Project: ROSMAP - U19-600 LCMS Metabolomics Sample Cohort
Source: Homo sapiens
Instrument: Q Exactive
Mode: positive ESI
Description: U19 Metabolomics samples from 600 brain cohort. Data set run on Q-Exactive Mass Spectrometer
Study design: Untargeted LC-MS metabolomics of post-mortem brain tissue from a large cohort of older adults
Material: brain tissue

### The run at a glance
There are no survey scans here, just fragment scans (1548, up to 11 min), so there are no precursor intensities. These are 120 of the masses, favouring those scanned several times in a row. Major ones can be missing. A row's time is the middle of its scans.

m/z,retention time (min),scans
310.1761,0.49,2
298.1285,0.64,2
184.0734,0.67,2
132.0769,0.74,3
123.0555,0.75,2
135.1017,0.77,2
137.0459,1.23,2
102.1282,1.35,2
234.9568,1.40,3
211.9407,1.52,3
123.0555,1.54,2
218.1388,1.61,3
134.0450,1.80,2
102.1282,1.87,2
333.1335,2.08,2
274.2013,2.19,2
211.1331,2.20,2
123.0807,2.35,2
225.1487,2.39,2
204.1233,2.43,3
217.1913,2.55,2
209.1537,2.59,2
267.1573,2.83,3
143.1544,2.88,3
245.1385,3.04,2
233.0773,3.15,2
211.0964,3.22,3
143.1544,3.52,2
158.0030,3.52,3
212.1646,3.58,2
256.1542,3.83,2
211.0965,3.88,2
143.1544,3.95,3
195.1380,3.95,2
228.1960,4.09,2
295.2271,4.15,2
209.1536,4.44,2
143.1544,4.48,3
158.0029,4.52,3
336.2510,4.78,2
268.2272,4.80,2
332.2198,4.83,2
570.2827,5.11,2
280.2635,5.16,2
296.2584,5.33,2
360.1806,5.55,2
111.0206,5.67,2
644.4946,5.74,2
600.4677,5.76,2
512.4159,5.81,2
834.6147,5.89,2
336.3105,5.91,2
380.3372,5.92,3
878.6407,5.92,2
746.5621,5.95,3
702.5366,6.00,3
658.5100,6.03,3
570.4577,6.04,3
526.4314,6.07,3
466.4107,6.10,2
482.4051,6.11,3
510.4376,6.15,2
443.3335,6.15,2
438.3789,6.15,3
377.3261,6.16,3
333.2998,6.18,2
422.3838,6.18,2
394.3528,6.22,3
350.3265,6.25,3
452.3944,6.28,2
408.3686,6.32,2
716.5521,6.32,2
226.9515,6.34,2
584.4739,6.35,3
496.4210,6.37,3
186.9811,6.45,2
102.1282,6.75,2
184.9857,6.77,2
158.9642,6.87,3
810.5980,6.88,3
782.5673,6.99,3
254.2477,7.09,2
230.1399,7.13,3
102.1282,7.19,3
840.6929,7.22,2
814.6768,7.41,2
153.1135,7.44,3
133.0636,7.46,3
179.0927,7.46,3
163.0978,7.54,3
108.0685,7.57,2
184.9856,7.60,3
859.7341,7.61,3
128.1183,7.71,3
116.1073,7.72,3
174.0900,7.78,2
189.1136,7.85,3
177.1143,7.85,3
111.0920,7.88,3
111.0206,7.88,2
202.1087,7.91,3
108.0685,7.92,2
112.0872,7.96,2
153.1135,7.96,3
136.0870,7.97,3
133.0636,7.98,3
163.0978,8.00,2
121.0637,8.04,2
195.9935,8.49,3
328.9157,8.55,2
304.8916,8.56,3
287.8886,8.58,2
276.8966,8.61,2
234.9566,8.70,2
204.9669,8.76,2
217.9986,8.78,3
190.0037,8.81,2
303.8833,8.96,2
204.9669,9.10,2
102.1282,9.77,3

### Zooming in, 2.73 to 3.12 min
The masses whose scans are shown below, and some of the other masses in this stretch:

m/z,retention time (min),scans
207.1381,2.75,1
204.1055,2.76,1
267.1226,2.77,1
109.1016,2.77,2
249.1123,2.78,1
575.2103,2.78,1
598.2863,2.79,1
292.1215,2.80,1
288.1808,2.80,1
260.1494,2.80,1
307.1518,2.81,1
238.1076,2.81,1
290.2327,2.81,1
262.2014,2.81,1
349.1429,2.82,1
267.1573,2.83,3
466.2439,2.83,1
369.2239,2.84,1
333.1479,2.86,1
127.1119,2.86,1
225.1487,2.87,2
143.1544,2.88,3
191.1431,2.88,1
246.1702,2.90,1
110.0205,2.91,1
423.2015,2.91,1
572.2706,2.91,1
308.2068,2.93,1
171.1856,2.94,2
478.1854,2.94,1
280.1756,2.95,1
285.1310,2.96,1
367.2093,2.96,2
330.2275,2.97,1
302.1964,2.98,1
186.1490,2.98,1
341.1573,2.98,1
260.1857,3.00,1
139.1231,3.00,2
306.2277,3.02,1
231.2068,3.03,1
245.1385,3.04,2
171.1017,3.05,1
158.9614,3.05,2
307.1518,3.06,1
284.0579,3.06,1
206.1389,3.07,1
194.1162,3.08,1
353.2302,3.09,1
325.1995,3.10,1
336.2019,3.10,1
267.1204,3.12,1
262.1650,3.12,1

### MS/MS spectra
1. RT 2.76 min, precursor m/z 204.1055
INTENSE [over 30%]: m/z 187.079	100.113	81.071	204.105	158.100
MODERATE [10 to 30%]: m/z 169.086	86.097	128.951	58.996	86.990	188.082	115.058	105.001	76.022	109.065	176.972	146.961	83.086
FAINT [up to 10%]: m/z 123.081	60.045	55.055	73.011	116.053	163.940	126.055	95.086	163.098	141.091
Likely formula C9H17NO2S ([M+H]+, ion C9H18NO2S+).
Ranked candidates for C9H17NO2S [M+H]+: 2-pentyl-1,3-thiazolidine-4-carboxylic acid, CCCCCC1NC(C(=O)O)CS1 (27%); 2-pentan-2-yl-1,3-thiazolidine-4-carboxylic acid, CCCC(C)C1NC(C(=O)O)CS1 (12%); CC(C)CCC1NC(C(=O)O)CS1 (in silico) (4%); CCC(C)CC1NC(C(=O)O)CS1 (in silico) (3%); other (54%)
Annotated peaks: 55.055 = C4H7+; 58.996 = C2H3S+; 60.045 = C2H6NO+; 73.011 = C3H5S+; 76.022 = C2H6NS+; 81.071 = C6H9+; 83.086 = C6H11+; 86.097 = C5H12N+; 86.990 = C3H3OS+; 95.086 = C7H11+; 100.113 = C6H14N+; 105.001 = C3H5O2S+; 109.065 = C7H9O+; 115.058 = C6H11S+; 116.053 = C5H10NS+; 123.081 = C8H11O+; 126.055 = C6H8NO2+; 141.091 = C8H13O2+; 158.100 = C8H16NS+; 187.079 = C9H15O2S+; 204.105 = C9H18NO2S+ precursor

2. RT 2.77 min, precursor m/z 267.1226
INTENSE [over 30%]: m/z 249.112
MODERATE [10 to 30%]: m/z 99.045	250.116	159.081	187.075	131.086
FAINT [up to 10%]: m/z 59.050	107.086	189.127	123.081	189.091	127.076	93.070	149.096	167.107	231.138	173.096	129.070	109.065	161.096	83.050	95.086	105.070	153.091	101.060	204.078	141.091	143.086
Likely formula C14H18O5 ([M+H]+, ion C14H19O5+).
Annotated peaks: 59.050 = C3H7O+; 83.050 = C5H7O+; 93.070 = C7H9+; 95.086 = C7H11+; 99.045 = C5H7O2+; 101.060 = C5H9O2+; 105.070 = C8H9+; 107.086 = C8H11+; 109.065 = C7H9O+; 123.081 = C8H11O+; 127.076 = C7H11O2+; 129.070 = C10H9+; 131.086 = C10H11+; 141.091 = C8H13O2+; 143.086 = C11H11+; 149.096 = C10H13O+; 153.091 = C9H13O2+; 159.081 = C11H11O+; 161.096 = C11H13O+; 167.107 = C10H15O2+; 173.096 = C12H13O+; 187.075 = C12H11O2+; 189.091 = C12H13O2+; 189.127 = C13H17O+; 249.112 = C14H17O4+

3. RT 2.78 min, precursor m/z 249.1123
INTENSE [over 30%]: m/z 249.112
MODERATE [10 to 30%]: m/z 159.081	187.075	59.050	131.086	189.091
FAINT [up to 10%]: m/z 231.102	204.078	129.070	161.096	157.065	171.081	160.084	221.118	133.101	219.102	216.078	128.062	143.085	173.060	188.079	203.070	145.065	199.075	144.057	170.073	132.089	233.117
Comes out with scan 2, and together they fit one molecule, C14H18O5, as [M+H]+ there and [M+H-H2O]+ here. The ion is then C14H17O4+.
Annotated peaks: 59.050 = C3H7O+; 128.062 = C10H8+•; 129.070 = C10H9+; 131.086 = C10H11+; 133.101 = C10H13+; 143.085 = C11H11+; 145.065 = C10H9O+; 157.065 = C11H9O+; 159.081 = C11H11O+; 161.096 = C11H13O+; 171.081 = C12H11O+; 173.060 = C11H9O2+; 187.075 = C12H11O2+; 189.091 = C12H13O2+; 199.075 = C13H11O2+; 203.070 = C12H11O3+; 204.078 = C12H12O3+•; 216.078 = C13H12O3+•; 219.102 = C13H15O3+; 221.118 = C13H17O3+; 231.102 = C14H15O3+; 249.112 = C14H17O4+ precursor

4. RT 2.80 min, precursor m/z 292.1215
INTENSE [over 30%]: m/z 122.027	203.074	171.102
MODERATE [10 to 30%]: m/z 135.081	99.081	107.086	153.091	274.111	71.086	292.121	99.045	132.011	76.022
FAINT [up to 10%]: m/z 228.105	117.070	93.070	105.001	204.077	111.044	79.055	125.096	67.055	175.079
Likely formula C12H21NO5S ([M+H]+, ion C12H22NO5S+). Likely class: Carboxylic acids and derivatives.
Annotated peaks: 67.055 = C5H7+; 71.086 = C5H11+; 76.022 = C2H6NS+; 79.055 = C6H7+; 93.070 = C7H9+; 99.045 = C5H7O2+; 99.081 = C6H11O+; 105.001 = C3H5O2S+; 107.086 = C8H11+; 111.044 = C6H7O2+; 117.070 = C9H9+; 122.027 = C3H8NO2S+; 125.096 = C8H13O+; 132.011 = C4H6NO2S+; 135.081 = C9H11O+; 153.091 = C9H13O2+; 171.102 = C9H15O3+; 175.079 = C8H15O2S+; 203.074 = C9H15O3S+; 228.105 = C11H18NO2S+; 274.111 = C12H20NO4S+; 292.121 = C12H22NO5S+ precursor

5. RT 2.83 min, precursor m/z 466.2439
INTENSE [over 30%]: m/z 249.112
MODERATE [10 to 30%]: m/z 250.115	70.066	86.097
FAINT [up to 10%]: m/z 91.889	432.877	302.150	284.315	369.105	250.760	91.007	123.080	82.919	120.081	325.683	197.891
Tentative composition C24H36NO8+. A better scan would help confirm this.
Annotated peaks: 123.080 = C8H11O+; 249.112 = C14H17O4+

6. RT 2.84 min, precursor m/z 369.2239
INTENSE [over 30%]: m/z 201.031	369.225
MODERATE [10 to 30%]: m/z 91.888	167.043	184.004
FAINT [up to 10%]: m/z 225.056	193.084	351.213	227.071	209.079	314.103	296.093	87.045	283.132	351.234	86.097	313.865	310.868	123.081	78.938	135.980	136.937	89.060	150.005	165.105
Tentative composition C18H34NaO6+.

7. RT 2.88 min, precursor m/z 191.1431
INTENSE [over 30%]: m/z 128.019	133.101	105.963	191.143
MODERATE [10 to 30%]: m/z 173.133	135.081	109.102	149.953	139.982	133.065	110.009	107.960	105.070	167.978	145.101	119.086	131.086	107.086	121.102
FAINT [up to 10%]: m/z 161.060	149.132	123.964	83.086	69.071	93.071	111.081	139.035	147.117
Ion formula C13H19O+; adduct and structure open.

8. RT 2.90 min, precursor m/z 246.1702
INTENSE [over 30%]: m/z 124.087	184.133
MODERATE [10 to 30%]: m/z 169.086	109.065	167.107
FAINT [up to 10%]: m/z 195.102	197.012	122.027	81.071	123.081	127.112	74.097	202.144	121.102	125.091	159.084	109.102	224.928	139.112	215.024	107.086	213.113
Tentative composition C12H24NO4+.

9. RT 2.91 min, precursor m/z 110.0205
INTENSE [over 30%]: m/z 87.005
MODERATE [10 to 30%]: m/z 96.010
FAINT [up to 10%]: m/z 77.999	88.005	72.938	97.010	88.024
Likely inorganic or metal-containing ion. A better scan would help confirm this.

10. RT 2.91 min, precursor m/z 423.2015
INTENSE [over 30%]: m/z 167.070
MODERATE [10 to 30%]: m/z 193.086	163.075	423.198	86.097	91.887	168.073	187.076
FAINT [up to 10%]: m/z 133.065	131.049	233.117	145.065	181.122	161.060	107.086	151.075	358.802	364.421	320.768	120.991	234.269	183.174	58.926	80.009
Fragments with one fitting formula: 107.086 C8H11+, 86.097 C5H12N+. Commonly read as 86.097 (leucine or isoleucine immonium), though other structures fit.

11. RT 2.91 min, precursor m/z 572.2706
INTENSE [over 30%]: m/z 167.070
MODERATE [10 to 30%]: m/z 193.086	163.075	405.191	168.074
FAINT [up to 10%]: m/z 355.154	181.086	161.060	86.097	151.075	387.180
[M+NH4]+ of C27H38O12; a weak lead is Ssioriside, COc1cc(CC(CO)C(COC2OCC(O)C(O)C2O)Cc2cc(OC)c(O)c(OC)c2)cc(OC)c1O or something close to it. Likely class: Lignan glycosides.
Annotated peaks: 151.075 = C9H11O2+; 161.060 = C10H9O2+; 163.075 = C10H11O2+; 167.070 = C9H11O3+; 181.086 = C10H13O3+; 193.086 = C11H13O3+; 405.191 = C22H29O7+

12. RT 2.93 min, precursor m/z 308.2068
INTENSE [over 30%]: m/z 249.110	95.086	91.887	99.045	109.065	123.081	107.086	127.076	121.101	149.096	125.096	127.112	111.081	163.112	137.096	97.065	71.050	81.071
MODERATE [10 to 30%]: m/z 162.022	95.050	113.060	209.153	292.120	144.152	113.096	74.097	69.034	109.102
Ion formula C14H30NO6+; adduct and structure open. A better scan would help confirm this.
Annotated peaks: 69.034 = C4H5O+; 71.050 = C4H7O+; 81.071 = C6H9+; 95.050 = C6H7O+; 95.086 = C7H11+; 97.065 = C6H9O+; 99.045 = C5H7O2+; 107.086 = C8H11+; 109.065 = C7H9O+; 109.102 = C8H13+; 111.081 = C7H11O+; 113.060 = C6H9O2+; 113.096 = C7H13O+; 121.101 = C9H13+; 123.081 = C8H11O+; 125.096 = C8H13O+; 127.076 = C7H11O2+; 127.112 = C8H15O+; 137.096 = C9H13O+; 149.096 = C10H13O+; 163.112 = C11H15O+

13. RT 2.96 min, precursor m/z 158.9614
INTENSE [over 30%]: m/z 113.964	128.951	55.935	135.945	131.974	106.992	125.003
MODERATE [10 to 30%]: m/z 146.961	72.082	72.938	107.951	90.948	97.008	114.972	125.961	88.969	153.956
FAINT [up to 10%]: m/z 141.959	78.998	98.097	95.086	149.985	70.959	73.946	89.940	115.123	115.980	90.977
Likely salt cluster ion.

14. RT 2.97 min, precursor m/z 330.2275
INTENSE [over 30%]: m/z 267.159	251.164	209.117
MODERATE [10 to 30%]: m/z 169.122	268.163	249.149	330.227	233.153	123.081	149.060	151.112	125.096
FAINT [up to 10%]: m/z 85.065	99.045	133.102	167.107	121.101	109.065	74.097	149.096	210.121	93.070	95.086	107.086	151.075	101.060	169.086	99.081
Likely formula C17H28O5 ([M+NH4]+, ion C17H32NO5+).
Ranked candidates for C17H28O5 [M+NH4]+: Arteether, CCOC1OC2OC3(C)CCC4C(C)CCC(C1C)C24OO3 (22%); other (78%)
Annotated peaks: 85.065 = C5H9O+; 93.070 = C7H9+; 95.086 = C7H11+; 99.045 = C5H7O2+; 99.081 = C6H11O+; 101.060 = C5H9O2+; 107.086 = C8H11+; 109.065 = C7H9O+; 121.101 = C9H13+; 123.081 = C8H11O+; 125.096 = C8H13O+; 133.102 = C10H13+; 149.060 = C9H9O2+; 149.096 = C10H13O+; 151.075 = C9H11O2+; 151.112 = C10H15O+; 167.107 = C10H15O2+; 169.086 = C9H13O3+; 169.122 = C10H17O2+; 233.153 = C15H21O2+; 249.149 = C15H21O3+; 251.164 = C15H23O3+; 267.159 = C15H23O4+; 330.227 = C17H32NO5+ precursor

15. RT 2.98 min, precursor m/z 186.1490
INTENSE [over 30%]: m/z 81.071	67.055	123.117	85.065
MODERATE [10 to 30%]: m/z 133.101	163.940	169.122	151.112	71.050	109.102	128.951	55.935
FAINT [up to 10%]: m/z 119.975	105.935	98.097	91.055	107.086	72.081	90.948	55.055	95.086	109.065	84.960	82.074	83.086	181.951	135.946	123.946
Likely formula C10H16O2 ([M+NH4]+, ion C10H20NO2+).
Annotated peaks: 55.055 = C4H7+; 67.055 = C5H7+; 71.050 = C4H7O+; 81.071 = C6H9+; 83.086 = C6H11+; 85.065 = C5H9O+; 91.055 = C7H7+; 95.086 = C7H11+; 107.086 = C8H11+; 109.065 = C7H9O+; 109.102 = C8H13+; 123.117 = C9H15+; 133.101 = C10H13+; 151.112 = C10H15O+; 169.122 = C10H17O2+

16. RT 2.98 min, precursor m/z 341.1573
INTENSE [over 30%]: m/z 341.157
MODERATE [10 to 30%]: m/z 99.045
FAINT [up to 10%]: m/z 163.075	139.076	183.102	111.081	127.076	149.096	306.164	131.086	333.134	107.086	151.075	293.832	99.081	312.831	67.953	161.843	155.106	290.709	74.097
Likely formula C15H26O7 ([M+Na]+, ion C15H26NaO7+). Another ion of the same compound would help confirm this.
Annotated peaks: 99.045 = C5H7O2+; 99.081 = C6H11O+; 107.086 = C8H11+; 111.081 = C7H11O+; 127.076 = C7H11O2+; 131.086 = C10H11+; 139.076 = C8H11O2+; 149.096 = C10H13O+; 151.075 = C9H11O2+; 163.075 = C10H11O2+; 183.102 = C10H15O3+; 341.157 = C15H26NaO7+ precursor

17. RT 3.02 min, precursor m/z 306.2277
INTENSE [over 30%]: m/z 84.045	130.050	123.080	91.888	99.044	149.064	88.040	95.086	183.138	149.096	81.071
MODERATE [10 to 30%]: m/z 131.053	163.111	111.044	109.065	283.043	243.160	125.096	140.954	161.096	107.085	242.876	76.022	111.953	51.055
Tentative composition C15H32NO5+.
Annotated peaks: 81.071 = C6H9+; 84.045 = C4H6NO+; 88.040 = C3H6NO2+; 95.086 = C7H11+; 99.044 = C5H7O2+; 107.085 = C8H11+; 109.065 = C7H9O+; 111.044 = C6H7O2+; 123.080 = C8H11O+; 125.096 = C8H13O+; 130.050 = C5H8NO3+; 149.096 = C10H13O+; 161.096 = C11H13O+; 163.111 = C11H15O+; 243.160 = C13H23O4+

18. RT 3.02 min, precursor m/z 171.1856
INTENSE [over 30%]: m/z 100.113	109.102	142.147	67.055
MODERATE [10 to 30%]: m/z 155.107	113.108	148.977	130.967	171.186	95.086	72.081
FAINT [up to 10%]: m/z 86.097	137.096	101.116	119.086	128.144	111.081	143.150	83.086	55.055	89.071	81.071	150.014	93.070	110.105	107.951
Likely formula C10H22N2 ([M+H]+, ion C10H23N2+).
Annotated peaks: 55.055 = C4H7+; 67.055 = C5H7+; 72.081 = C4H10N+; 81.071 = C6H9+; 83.086 = C6H11+; 86.097 = C5H12N+; 93.070 = C7H9+; 100.113 = C6H14N+; 113.108 = C6H13N2+; 128.144 = C8H18N+; 171.186 = C10H23N2+ precursor

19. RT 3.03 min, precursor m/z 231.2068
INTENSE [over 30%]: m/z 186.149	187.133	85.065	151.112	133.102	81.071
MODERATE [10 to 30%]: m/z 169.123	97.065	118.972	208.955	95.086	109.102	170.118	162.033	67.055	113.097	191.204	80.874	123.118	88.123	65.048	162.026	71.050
Precursor loses C2H7N to 186.149. Fragments with one fitting formula: 85.065 C5H9O+.

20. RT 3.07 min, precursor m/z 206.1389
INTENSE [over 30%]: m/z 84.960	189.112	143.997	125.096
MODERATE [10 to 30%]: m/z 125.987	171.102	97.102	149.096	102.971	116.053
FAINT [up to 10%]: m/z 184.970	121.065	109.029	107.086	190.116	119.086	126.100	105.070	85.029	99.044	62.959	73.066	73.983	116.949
Ion formula C9H20NO4+; adduct and structure open. Some main peaks are unassigned, so the spectrum may be mixed.

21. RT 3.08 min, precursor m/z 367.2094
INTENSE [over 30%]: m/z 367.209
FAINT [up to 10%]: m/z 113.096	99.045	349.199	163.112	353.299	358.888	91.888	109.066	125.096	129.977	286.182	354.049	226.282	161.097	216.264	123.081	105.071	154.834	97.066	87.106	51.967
Tentative composition C18H32NaO6+.
Annotated peaks: 97.066 = C6H9O+; 99.045 = C5H7O2+; 105.071 = C8H9+; 109.066 = C7H9O+; 113.096 = C7H13O+; 123.081 = C8H11O+; 125.096 = C8H13O+; 161.097 = C11H13O+; 163.112 = C11H15O+; 349.199 = C18H30NaO5+; 367.209 = C18H32NaO6+ precursor

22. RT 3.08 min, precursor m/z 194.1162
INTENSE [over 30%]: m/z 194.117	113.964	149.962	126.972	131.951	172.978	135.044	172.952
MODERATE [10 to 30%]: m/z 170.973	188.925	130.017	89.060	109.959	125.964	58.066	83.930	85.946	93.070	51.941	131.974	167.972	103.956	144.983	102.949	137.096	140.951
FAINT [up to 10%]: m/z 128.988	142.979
Likely inorganic or metal-containing ion. A better scan would help confirm this.

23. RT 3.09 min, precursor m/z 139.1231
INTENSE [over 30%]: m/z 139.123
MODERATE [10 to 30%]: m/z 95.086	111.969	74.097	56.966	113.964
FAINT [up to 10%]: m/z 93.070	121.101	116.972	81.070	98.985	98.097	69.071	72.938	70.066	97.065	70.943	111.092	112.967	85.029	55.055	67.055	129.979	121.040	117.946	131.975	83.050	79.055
Tentative composition C8H15N2+. This spectrum alone may not be enough to confirm it.

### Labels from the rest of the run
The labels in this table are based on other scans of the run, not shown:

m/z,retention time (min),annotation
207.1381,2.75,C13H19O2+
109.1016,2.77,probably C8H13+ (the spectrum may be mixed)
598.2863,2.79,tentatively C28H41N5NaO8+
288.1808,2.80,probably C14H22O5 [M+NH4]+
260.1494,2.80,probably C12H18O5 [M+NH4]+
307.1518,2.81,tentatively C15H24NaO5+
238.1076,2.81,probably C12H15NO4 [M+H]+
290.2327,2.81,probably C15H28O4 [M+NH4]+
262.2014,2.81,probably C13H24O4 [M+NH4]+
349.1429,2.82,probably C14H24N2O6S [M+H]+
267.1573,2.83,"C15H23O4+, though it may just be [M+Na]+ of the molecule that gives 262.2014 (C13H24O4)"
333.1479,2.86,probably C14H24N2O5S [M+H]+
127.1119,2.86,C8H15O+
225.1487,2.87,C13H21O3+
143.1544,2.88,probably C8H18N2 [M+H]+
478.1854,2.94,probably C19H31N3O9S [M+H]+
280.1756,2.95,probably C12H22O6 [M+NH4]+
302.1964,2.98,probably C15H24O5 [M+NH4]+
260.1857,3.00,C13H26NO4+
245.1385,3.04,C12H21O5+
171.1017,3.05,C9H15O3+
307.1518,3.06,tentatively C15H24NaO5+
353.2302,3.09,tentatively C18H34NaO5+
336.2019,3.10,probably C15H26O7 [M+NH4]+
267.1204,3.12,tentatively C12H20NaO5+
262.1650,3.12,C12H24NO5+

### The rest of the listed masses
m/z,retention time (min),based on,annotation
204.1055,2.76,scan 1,probably C9H17NO2S [M+H]+
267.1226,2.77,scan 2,probably C14H18O5 [M+H]+
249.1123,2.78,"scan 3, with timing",probably [M+H-H2O]+ of the molecule that gives 267.1226 (C14H18O5)
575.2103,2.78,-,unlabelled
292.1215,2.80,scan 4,probably C12H21NO5S [M+H]+
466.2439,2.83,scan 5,tentatively C24H36NO8+
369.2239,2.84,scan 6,tentatively C18H34NaO6+
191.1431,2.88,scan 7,probably C13H19O+
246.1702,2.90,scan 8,tentatively C12H24NO4+
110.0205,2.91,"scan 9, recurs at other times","probably an inorganic or metal-containing ion (perhaps background, or a peak's tail)"
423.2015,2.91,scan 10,unlabelled
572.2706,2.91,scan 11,"tentatively Ssioriside or an isomer, C27H38O12 [M+NH4]+"
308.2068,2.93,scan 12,probably C14H30NO6+
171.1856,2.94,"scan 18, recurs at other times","probably C10H22N2 [M+H]+ (perhaps background, or a peak's tail)"
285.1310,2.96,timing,probably [M+Na]+ of the molecule that gives 280.1756 (C12H22O6)
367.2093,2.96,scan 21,tentatively C18H32NaO6+
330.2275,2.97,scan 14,probably C17H28O5 [M+NH4]+
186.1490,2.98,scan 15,probably C10H16O2 [M+NH4]+
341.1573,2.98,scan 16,probably C15H26O7 [M+Na]+
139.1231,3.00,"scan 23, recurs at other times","tentatively C8H15N2+ (perhaps background, or a peak's tail)"
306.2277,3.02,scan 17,tentatively C15H32NO5+
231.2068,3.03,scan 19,unlabelled
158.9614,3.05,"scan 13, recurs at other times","probably a salt cluster ion (perhaps background, or a peak's tail)"
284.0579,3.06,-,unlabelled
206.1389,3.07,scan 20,probably C9H20NO4+ (the spectrum may be mixed)
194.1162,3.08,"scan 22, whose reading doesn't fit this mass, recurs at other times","unlabelled (perhaps background, or a peak's tail)"
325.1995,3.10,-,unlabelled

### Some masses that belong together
- At 2.77 min, 2 masses probably come from one molecule, C14H18O5: 267.1226 [M+H]+ and 249.1123 [M+H-H2O]+.
- At 2.95 min, 2 masses probably come from one molecule, C12H22O6: 280.1756 [M+NH4]+ and 285.1310 [M+Na]+.